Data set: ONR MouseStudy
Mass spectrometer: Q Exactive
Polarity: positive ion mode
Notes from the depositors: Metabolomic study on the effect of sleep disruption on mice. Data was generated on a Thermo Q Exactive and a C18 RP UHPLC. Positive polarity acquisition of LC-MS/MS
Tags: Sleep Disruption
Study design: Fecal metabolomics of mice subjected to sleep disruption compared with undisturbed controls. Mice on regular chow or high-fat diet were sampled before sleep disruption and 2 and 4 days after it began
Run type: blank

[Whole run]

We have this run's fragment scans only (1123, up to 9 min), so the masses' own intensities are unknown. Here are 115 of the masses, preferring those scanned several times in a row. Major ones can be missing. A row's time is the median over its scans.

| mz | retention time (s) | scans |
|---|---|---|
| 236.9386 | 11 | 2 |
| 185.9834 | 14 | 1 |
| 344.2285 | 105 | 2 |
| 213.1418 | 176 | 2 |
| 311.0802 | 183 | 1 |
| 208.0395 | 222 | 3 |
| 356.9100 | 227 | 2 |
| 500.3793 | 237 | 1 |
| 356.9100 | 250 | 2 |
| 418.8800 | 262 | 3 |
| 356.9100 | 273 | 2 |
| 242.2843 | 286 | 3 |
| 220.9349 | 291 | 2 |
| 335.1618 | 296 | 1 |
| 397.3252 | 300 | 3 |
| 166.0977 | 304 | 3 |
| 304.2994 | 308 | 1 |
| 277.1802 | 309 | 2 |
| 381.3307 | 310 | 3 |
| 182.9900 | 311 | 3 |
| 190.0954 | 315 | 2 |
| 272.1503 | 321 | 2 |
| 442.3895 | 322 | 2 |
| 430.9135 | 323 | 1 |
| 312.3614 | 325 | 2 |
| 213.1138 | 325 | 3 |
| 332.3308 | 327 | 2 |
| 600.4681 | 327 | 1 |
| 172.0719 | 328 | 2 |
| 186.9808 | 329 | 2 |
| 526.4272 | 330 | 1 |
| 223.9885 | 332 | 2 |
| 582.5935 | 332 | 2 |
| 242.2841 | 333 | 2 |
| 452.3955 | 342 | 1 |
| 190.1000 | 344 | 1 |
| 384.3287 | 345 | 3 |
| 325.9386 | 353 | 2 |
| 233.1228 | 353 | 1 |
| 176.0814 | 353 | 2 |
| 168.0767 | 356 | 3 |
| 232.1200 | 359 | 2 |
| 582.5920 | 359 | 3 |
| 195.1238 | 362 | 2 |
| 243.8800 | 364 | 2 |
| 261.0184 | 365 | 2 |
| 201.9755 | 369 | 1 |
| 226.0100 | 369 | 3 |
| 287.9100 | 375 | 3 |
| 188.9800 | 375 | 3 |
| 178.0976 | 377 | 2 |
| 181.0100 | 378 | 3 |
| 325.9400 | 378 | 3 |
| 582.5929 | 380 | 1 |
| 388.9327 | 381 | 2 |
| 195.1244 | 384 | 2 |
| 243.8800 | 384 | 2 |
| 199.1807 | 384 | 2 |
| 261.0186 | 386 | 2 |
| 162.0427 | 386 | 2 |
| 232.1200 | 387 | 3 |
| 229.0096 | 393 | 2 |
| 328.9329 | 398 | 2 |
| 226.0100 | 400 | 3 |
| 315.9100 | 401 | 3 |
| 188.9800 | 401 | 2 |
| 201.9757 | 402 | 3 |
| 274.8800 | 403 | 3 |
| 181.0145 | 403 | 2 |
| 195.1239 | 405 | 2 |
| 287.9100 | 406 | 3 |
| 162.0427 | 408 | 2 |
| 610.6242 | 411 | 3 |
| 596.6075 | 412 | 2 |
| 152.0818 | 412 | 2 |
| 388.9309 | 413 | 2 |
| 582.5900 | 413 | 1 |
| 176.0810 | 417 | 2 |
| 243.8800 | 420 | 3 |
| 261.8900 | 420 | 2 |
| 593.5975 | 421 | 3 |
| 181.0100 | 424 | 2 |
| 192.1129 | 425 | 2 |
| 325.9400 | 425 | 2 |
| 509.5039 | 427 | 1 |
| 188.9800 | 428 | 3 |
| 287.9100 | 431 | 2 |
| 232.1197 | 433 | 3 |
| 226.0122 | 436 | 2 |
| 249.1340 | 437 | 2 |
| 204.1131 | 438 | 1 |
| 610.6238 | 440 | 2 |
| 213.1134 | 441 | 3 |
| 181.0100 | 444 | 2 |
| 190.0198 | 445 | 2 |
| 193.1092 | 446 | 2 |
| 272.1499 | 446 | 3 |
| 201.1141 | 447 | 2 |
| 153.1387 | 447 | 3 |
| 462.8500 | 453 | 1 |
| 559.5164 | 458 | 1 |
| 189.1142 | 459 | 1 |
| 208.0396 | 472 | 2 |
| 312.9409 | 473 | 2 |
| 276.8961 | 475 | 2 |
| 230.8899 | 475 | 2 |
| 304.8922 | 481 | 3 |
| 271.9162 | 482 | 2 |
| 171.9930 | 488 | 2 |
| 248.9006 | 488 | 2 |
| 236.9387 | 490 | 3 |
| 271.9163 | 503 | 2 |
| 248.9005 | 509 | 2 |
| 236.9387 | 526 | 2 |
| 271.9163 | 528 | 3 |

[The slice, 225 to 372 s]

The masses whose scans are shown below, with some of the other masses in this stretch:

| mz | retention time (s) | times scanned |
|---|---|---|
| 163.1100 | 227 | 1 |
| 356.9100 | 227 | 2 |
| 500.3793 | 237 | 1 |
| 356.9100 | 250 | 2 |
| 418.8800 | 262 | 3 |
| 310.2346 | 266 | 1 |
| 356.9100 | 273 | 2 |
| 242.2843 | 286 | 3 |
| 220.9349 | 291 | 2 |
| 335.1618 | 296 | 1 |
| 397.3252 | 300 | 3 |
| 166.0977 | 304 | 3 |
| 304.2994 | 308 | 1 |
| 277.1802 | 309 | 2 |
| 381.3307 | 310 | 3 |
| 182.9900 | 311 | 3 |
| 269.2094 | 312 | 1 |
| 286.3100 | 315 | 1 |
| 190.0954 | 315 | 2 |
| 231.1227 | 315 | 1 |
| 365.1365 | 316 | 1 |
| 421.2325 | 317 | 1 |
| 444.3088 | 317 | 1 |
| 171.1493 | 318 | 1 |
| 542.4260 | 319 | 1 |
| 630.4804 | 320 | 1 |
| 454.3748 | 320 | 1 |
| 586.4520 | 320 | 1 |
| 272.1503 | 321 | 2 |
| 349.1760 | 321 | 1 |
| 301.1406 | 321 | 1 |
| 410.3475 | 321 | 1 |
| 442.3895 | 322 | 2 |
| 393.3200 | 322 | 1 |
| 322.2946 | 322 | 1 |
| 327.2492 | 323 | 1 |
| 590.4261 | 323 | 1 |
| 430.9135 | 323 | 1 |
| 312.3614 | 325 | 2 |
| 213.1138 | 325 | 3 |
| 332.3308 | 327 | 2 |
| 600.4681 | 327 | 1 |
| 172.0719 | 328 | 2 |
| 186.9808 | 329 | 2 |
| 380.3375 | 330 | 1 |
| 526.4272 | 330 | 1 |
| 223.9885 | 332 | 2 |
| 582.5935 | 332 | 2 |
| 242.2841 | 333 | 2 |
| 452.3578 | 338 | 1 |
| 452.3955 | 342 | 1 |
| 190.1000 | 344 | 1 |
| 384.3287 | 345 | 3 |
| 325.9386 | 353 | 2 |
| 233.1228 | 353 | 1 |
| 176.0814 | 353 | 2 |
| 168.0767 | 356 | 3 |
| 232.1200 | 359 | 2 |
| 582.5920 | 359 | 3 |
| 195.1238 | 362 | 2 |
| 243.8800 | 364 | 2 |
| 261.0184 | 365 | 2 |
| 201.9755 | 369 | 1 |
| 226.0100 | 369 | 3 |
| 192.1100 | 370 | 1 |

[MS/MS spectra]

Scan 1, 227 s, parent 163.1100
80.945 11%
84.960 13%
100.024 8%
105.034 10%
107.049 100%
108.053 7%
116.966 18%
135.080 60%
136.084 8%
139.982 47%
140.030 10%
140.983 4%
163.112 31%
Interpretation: Likely formula C11H14O ([M+H]+, ion C11H15O+).
Annotated peaks: 163.112 precursor | 135.080 C9H11O+ loss of C2H4 | 107.049 C7H7O+ loss of C4H8 | 105.034 C7H5O+ loss of C4H10

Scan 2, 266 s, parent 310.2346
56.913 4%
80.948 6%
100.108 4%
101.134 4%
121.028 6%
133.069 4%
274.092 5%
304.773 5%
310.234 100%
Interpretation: Composition C16H33NNaO3+; not identified further. This ion alone may not settle the call.

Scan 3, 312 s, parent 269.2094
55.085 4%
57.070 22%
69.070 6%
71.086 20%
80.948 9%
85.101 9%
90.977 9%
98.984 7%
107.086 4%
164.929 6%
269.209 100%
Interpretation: Best ion formula, uncertain: C16H29O3+. The call may need more than this one scan.
Annotated peaks: 269.209 precursor | 107.086 C8H11+ loss of C8H18O3 | 85.101 C6H13+ loss of C10H16O3 | 71.086 C5H11+ loss of C11H18O3 | 69.070 C5H9+ | 57.070 C4H9+

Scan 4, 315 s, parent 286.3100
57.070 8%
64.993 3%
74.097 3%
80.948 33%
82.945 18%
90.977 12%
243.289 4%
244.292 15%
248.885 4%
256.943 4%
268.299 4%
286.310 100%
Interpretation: Best ion formula, uncertain: C18H40NO+. The call may need more than this one scan.

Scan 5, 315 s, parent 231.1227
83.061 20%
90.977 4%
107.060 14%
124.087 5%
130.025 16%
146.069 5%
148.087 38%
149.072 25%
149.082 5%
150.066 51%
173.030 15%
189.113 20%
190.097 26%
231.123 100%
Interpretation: Best ion formula, uncertain: C12H15N4O+. A better scan would help confirm this.
Annotated peaks: 231.123 precursor | 190.097 C10H12N3O+ loss of C2H3N | 189.113 C10H13N4+ loss of C2H2O | 150.066 C7H8N3O+ loss of C5H7N | 149.082 C7H9N4+ loss of C5H6O | 149.072 C8H9N2O+ loss of C4H6N2 | 148.087 C8H10N3+ loss of C4H5NO | 124.087 C6H10N3+ loss of C6H5NO | 107.060 C6H7N2+ loss of C6H8N2O | 83.061 C4H7N2+ loss of C8H8N2O

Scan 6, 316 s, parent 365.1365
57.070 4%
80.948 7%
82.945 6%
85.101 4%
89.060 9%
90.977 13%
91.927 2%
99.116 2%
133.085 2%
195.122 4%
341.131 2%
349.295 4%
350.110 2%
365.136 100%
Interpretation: Composition C20H22NaO5+; not identified further. This ion alone may not settle the call.

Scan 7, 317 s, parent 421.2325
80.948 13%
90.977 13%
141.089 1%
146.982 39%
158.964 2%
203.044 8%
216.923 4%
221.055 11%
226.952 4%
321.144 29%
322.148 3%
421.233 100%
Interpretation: Likely Tri(butoxyethyl)phosphate, CCCCOCCOP(=O)(OCCOCCCC)OCCOCCCC (C18H39O7P, [M+Na]+). Class: Organic phosphoric acids and derivatives.
Annotated peaks: 421.233 precursor | 321.144 C12H27NaO6P+ loss of C6H12O | 221.055 C6H15NaO5P+ | 203.044 C6H13NaO4P+ | 146.982 C2H5NaO4P+
Candidates for C18H39O7P [M+Na]+, with the chance of each: Tri(butoxyethyl)phosphate, CCCCOCCOP(=O)(OCCOCCCC)OCCOCCCC 87% | other 13%

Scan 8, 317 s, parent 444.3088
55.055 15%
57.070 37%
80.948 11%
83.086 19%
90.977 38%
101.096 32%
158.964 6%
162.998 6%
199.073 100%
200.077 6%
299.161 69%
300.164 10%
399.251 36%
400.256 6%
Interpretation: Likely formula C20H43O7P ([M+NH4]+, ion C20H47NO7P+).
Annotated peaks: 399.251 C18H40O7P+ loss of C2H7N | 299.161 C12H28O6P+ loss of C8H19NO | 199.073 C6H16O5P+ | 101.096 C6H13O+ | 83.086 C6H11+ | 57.070 C4H9+ | 55.055 C4H7+

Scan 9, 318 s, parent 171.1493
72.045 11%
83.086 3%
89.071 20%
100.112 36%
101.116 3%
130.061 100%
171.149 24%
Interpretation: Likely formula C9H18N2O ([M+H]+, ion C9H19N2O+). Some main peaks are unassigned, so the spectrum may be mixed.

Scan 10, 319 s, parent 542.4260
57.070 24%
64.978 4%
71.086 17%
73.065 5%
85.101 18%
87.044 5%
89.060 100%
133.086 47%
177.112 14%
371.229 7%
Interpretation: Tentatively CCCCCCCCCCCOCCOCCOCCOCCOCCOCCOCCOCCO or a related isomer (C27H56O9, [M+NH4]+). Class: Organooxygen compounds.
Annotated peaks: 371.229 C16H35O9+ loss of C11H25N | 177.112 C8H17O4+ | 133.086 C6H13O3+ | 89.060 C4H9O2+ | 87.044 C4H7O2+ | 85.101 C6H13+ | 73.065 C4H9O+ | 71.086 C5H11+ | 57.070 C4H9+

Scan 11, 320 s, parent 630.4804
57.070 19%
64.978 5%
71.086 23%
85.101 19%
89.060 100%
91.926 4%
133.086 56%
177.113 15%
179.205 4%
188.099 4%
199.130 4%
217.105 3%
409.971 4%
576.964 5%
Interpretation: Tentatively CCCCCCCCCCCOCCOCCOCCOCCOCCOCCOCCOCCOCCOCCO or a related isomer (C31H64O11, [M+NH4]+).
Annotated peaks: 177.113 C8H17O4+ | 133.086 C6H13O3+ | 89.060 C4H9O2+ | 85.101 C6H13+ | 71.086 C5H11+ | 57.070 C4H9+

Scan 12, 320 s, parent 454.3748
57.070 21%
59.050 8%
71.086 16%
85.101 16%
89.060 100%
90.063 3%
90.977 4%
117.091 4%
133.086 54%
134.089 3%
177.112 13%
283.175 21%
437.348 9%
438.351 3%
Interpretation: Tentatively CCCCCCCCCCCOCCOCCOCCOCCOCCOCCO or a related isomer (C23H48O7, [M+NH4]+).
Annotated peaks: 437.348 C23H49O7+ loss of NH3 | 283.175 C12H27O7+ loss of C11H25N | 177.112 C8H17O4+ | 133.086 C6H13O3+ | 89.060 C4H9O2+ | 85.101 C6H13+ | 71.086 C5H11+ | 59.050 C3H7O+ | 57.070 C4H9+

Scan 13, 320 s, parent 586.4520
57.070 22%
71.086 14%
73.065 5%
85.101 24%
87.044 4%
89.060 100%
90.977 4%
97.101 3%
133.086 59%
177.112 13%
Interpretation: Tentatively CCCCCCCCCCCOCCOCCOCCOCCOCCOCCOCCOCCOCCO or a related isomer (C29H60O10, [M+NH4]+).
Annotated peaks: 177.112 C8H17O4+ | 133.086 C6H13O3+ | 89.060 C4H9O2+ | 85.101 C6H13+ | 73.065 C4H9O+ | 71.086 C5H11+ | 57.070 C4H9+

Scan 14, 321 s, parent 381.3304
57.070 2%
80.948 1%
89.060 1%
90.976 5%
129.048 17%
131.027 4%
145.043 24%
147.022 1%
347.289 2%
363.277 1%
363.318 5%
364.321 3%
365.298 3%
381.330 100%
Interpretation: Precursor loses H2O to 363.318. Small ions: 57.070 C4H9+.

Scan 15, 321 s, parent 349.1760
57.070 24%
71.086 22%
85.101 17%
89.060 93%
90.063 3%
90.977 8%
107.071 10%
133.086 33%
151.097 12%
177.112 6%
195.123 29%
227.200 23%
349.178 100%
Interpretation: Ranked ion formulas (unconfirmed): C18H25N2O5+, score 0.32; C16H30O6P+, score 0.25. Small ions: 107.071 C4H11O3+, 89.060 C4H9O2+, 85.101 C6H13+, 71.086 C5H11+, 57.070 C4H9+. Possible markers: 89.060 (polyethylene glycol unit).

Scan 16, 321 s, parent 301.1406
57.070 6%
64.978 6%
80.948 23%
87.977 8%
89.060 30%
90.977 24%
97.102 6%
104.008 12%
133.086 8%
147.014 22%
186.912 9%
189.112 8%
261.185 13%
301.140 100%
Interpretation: Best ion formula, uncertain: C16H22NaO4+. A better scan would help confirm this.

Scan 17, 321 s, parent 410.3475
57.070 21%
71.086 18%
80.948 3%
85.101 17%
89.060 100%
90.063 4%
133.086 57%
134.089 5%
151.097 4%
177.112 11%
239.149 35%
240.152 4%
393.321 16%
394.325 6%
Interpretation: Tentatively 2-[2-[2-[2-(2-undecoxyethoxy)ethoxy]ethoxy]ethoxy]ethanol, CCCCCCCCCCCOCCOCCOCCOCCOCCO or a related isomer (C21H44O6, [M+NH4]+).
Annotated peaks: 393.321 C21H45O6+ loss of NH3 | 239.149 C10H23O6+ loss of C11H25N | 85.101 C6H13+ | 71.086 C5H11+ | 57.070 C4H9+

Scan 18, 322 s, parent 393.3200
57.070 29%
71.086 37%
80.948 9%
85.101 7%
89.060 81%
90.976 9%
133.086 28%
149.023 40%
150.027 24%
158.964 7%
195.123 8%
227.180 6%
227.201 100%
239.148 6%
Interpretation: Appears at about the same time as scan 17, and together they fit one molecule, C21H44O6, as [M+NH4]+ there and [M+H]+ here. The ion is then C21H45O6+.
Annotated peaks: 239.148 C10H23O6+ loss of C11H22 | 195.123 C8H19O5+ loss of C13H26O | 85.101 C6H13+ | 71.086 C5H11+ | 57.070 C4H9+
Candidates for C21H44O6 [M+H]+, with the chance of each: 2-[2-[2-[2-(2-undecoxyethoxy)ethoxy]ethoxy]ethoxy]ethanol, CCCCCCCCCCCOCCOCCOCCOCCOCCO 44% | CCCCCCCC(C)CCOCCOCCOCCOCCOCCO 6% | CCCCCCC(C)CCCOCCOCCOCCOCCOCCO 6% | CCCCCC(C)CCCCOCCOCCOCCOCCOCCO 3% | CCCCC(C)CCCCCOCCOCCOCCOCCOCCO 3% | other 38%

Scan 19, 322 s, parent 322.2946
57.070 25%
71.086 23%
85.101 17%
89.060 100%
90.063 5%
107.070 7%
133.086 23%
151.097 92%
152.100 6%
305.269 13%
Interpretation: [M+NH4]+ of C17H36O4; probably 2-[2-(2-undecoxyethoxy)ethoxy]ethanol, CCCCCCCCCCCOCCOCCOCCO or a near isomer.
Annotated peaks: 305.269 C17H37O4+ loss of NH3 | 151.097 C6H15O4+ loss of C11H25N | 107.070 C4H11O3+ | 85.101 C6H13+ | 71.086 C5H11+ | 57.070 C4H9+

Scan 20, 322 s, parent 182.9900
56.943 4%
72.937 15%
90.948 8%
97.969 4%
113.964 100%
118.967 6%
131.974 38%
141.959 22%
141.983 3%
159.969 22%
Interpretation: Likely inorganic or metal-containing ion.

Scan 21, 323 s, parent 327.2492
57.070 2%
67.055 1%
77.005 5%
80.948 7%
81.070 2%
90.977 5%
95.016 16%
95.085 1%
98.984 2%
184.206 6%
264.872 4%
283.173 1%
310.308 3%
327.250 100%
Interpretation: Appears at about the same time as scan 19, and the two masses fit one molecule, C17H36O4, as [M+NH4]+ there and [M+Na]+ here. That would make the ion C17H36NaO4+.

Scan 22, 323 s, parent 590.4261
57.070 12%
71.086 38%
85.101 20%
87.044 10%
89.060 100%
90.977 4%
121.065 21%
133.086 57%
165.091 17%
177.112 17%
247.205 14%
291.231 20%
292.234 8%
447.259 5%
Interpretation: Tentatively CCCCCCCCCc1ccc(OCCOCCOCCOCCOCCOCCOCCOCCO)cc1 or a related isomer (C31H56O9, [M+NH4]+).
Annotated peaks: 447.259 C22H39O9+ loss of C9H21N | 291.231 C19H31O2+ | 247.205 C17H27O+ | 165.091 C10H13O2+ | 121.065 C8H9O+ | 87.044 C4H7O2+ | 85.101 C6H13+ | 71.086 C5H11+ | 57.070 C4H9+
Candidates for C31H56O9 [M+NH4]+, with the chance of each: CCCCCCCCCc1ccc(OCCOCCOCCOCCOCCOCCOCCOCCO)cc1 42% | CCCCCCC(C)(C)c1ccc(OCCOCCOCCOCCOCCOCCOCCOCCO)cc1 7% | CCC(C)CCC(CC)c1ccc(OCCOCCOCCOCCOCCOCCOCCOCCO)cc1 3% | other 48%

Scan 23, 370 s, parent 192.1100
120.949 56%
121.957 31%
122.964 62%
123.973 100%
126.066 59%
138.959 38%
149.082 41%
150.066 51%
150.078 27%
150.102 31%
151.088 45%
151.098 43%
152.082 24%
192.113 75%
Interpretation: Unassigned.

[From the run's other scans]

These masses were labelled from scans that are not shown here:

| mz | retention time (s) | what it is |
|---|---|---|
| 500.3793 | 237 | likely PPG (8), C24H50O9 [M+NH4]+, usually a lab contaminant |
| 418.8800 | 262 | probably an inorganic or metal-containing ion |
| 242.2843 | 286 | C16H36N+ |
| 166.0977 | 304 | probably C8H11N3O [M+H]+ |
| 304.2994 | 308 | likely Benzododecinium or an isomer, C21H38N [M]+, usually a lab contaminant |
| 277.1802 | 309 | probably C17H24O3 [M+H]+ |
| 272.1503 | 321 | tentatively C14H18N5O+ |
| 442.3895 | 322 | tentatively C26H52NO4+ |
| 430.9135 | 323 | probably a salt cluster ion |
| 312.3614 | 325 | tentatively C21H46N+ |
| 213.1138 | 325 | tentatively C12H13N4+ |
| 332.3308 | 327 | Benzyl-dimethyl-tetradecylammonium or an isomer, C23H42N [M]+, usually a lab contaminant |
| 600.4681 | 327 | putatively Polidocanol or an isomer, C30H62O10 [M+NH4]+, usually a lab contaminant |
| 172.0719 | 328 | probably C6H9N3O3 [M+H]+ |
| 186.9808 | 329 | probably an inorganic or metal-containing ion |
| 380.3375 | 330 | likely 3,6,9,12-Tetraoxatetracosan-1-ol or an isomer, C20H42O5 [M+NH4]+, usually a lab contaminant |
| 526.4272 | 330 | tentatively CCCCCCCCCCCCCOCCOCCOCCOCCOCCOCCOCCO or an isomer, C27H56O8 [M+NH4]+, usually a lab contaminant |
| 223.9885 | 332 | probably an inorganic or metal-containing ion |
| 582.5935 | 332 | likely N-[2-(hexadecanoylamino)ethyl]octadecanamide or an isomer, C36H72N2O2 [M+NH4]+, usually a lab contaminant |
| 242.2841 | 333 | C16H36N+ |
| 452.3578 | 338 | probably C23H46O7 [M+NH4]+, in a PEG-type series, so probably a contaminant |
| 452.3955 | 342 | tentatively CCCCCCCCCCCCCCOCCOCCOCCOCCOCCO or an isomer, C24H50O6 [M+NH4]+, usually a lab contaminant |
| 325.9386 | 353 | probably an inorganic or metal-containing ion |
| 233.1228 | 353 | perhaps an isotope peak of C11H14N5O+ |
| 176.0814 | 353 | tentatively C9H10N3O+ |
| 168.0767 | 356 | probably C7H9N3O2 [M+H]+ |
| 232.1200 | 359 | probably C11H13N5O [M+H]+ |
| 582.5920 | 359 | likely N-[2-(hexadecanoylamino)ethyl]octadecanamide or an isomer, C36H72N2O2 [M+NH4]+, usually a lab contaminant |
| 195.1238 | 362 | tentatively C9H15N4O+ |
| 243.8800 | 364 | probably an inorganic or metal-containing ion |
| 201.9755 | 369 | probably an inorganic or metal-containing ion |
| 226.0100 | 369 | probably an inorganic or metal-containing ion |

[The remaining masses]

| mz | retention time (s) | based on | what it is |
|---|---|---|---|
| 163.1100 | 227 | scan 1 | probably C11H14O [M+H]+ |
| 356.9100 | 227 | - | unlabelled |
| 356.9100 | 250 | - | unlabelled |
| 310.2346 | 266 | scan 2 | probably C16H33NNaO3+ |
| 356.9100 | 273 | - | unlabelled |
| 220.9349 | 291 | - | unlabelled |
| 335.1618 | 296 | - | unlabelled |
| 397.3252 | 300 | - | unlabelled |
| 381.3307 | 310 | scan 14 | unlabelled |
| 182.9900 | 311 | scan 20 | probably an inorganic or metal-containing ion |
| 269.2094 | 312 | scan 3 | tentatively C16H29O3+ |
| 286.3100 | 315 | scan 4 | tentatively C18H40NO+ |
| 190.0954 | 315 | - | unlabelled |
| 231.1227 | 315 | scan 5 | tentatively C12H15N4O+ |
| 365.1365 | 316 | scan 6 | probably C20H22NaO5+ |
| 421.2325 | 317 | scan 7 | likely Tri(butoxyethyl)phosphate, C18H39O7P [M+Na]+, usually a lab contaminant |
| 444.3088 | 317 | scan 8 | probably C20H43O7P [M+NH4]+ |
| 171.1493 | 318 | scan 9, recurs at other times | probably C9H18N2O [M+H]+ (the spectrum may be mixed) (perhaps background, or a peak's tail) |
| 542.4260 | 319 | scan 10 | tentatively CCCCCCCCCCCOCCOCCOCCOCCOCCOCCOCCOCCO or an isomer, C27H56O9 [M+NH4]+, usually a lab contaminant |
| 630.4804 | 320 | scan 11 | tentatively CCCCCCCCCCCOCCOCCOCCOCCOCCOCCOCCOCCOCCOCCO or an isomer, C31H64O11 [M+NH4]+, usually a lab contaminant |
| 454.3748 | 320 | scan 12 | tentatively CCCCCCCCCCCOCCOCCOCCOCCOCCOCCO or an isomer, C23H48O7 [M+NH4]+, usually a lab contaminant |
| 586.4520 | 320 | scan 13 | tentatively CCCCCCCCCCCOCCOCCOCCOCCOCCOCCOCCOCCOCCO or an isomer, C29H60O10 [M+NH4]+, usually a lab contaminant |
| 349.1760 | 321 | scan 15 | unlabelled |
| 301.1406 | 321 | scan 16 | tentatively C16H22NaO4+ |
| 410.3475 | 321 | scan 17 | tentatively 2-[2-[2-[2-(2-undecoxyethoxy)ethoxy]ethoxy]ethoxy]ethanol or an isomer, C21H44O6 [M+NH4]+, usually a lab contaminant |
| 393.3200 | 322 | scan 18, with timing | probably [M+H]+ of the molecule that gives 410.3475 (C21H44O6), usually a lab contaminant |
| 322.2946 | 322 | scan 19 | likely 2-[2-(2-undecoxyethoxy)ethoxy]ethanol or an isomer, C17H36O4 [M+NH4]+, usually a lab contaminant |
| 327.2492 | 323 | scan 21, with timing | probably [M+Na]+ of the molecule that gives 322.2946 (likely 2-[2-(2-undecoxyethoxy)ethoxy]ethanol or an isomer), usually a lab contaminant |
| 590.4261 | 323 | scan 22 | tentatively CCCCCCCCCc1ccc(OCCOCCOCCOCCOCCOCCOCCOCCO)cc1 or an isomer, C31H56O9 [M+NH4]+, usually a lab contaminant |
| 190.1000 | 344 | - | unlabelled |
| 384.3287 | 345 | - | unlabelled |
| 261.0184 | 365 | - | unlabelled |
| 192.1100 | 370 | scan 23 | unlabelled |

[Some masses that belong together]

- At 321 s, 2 masses probably come from one molecule, tentatively 2-[2-[2-[2-(2-undecoxyethoxy)ethoxy]ethoxy]ethoxy]ethanol or an isomer (C21H44O6), usually a lab contaminant: 410.3475 [M+NH4]+ and 393.3200 [M+H]+.
- At 322 s, 2 masses probably come from one molecule, likely 2-[2-(2-undecoxyethoxy)ethoxy]ethanol or an isomer (C17H36O4), usually a lab contaminant: 322.2946 [M+NH4]+ and 327.2492 [M+Na]+.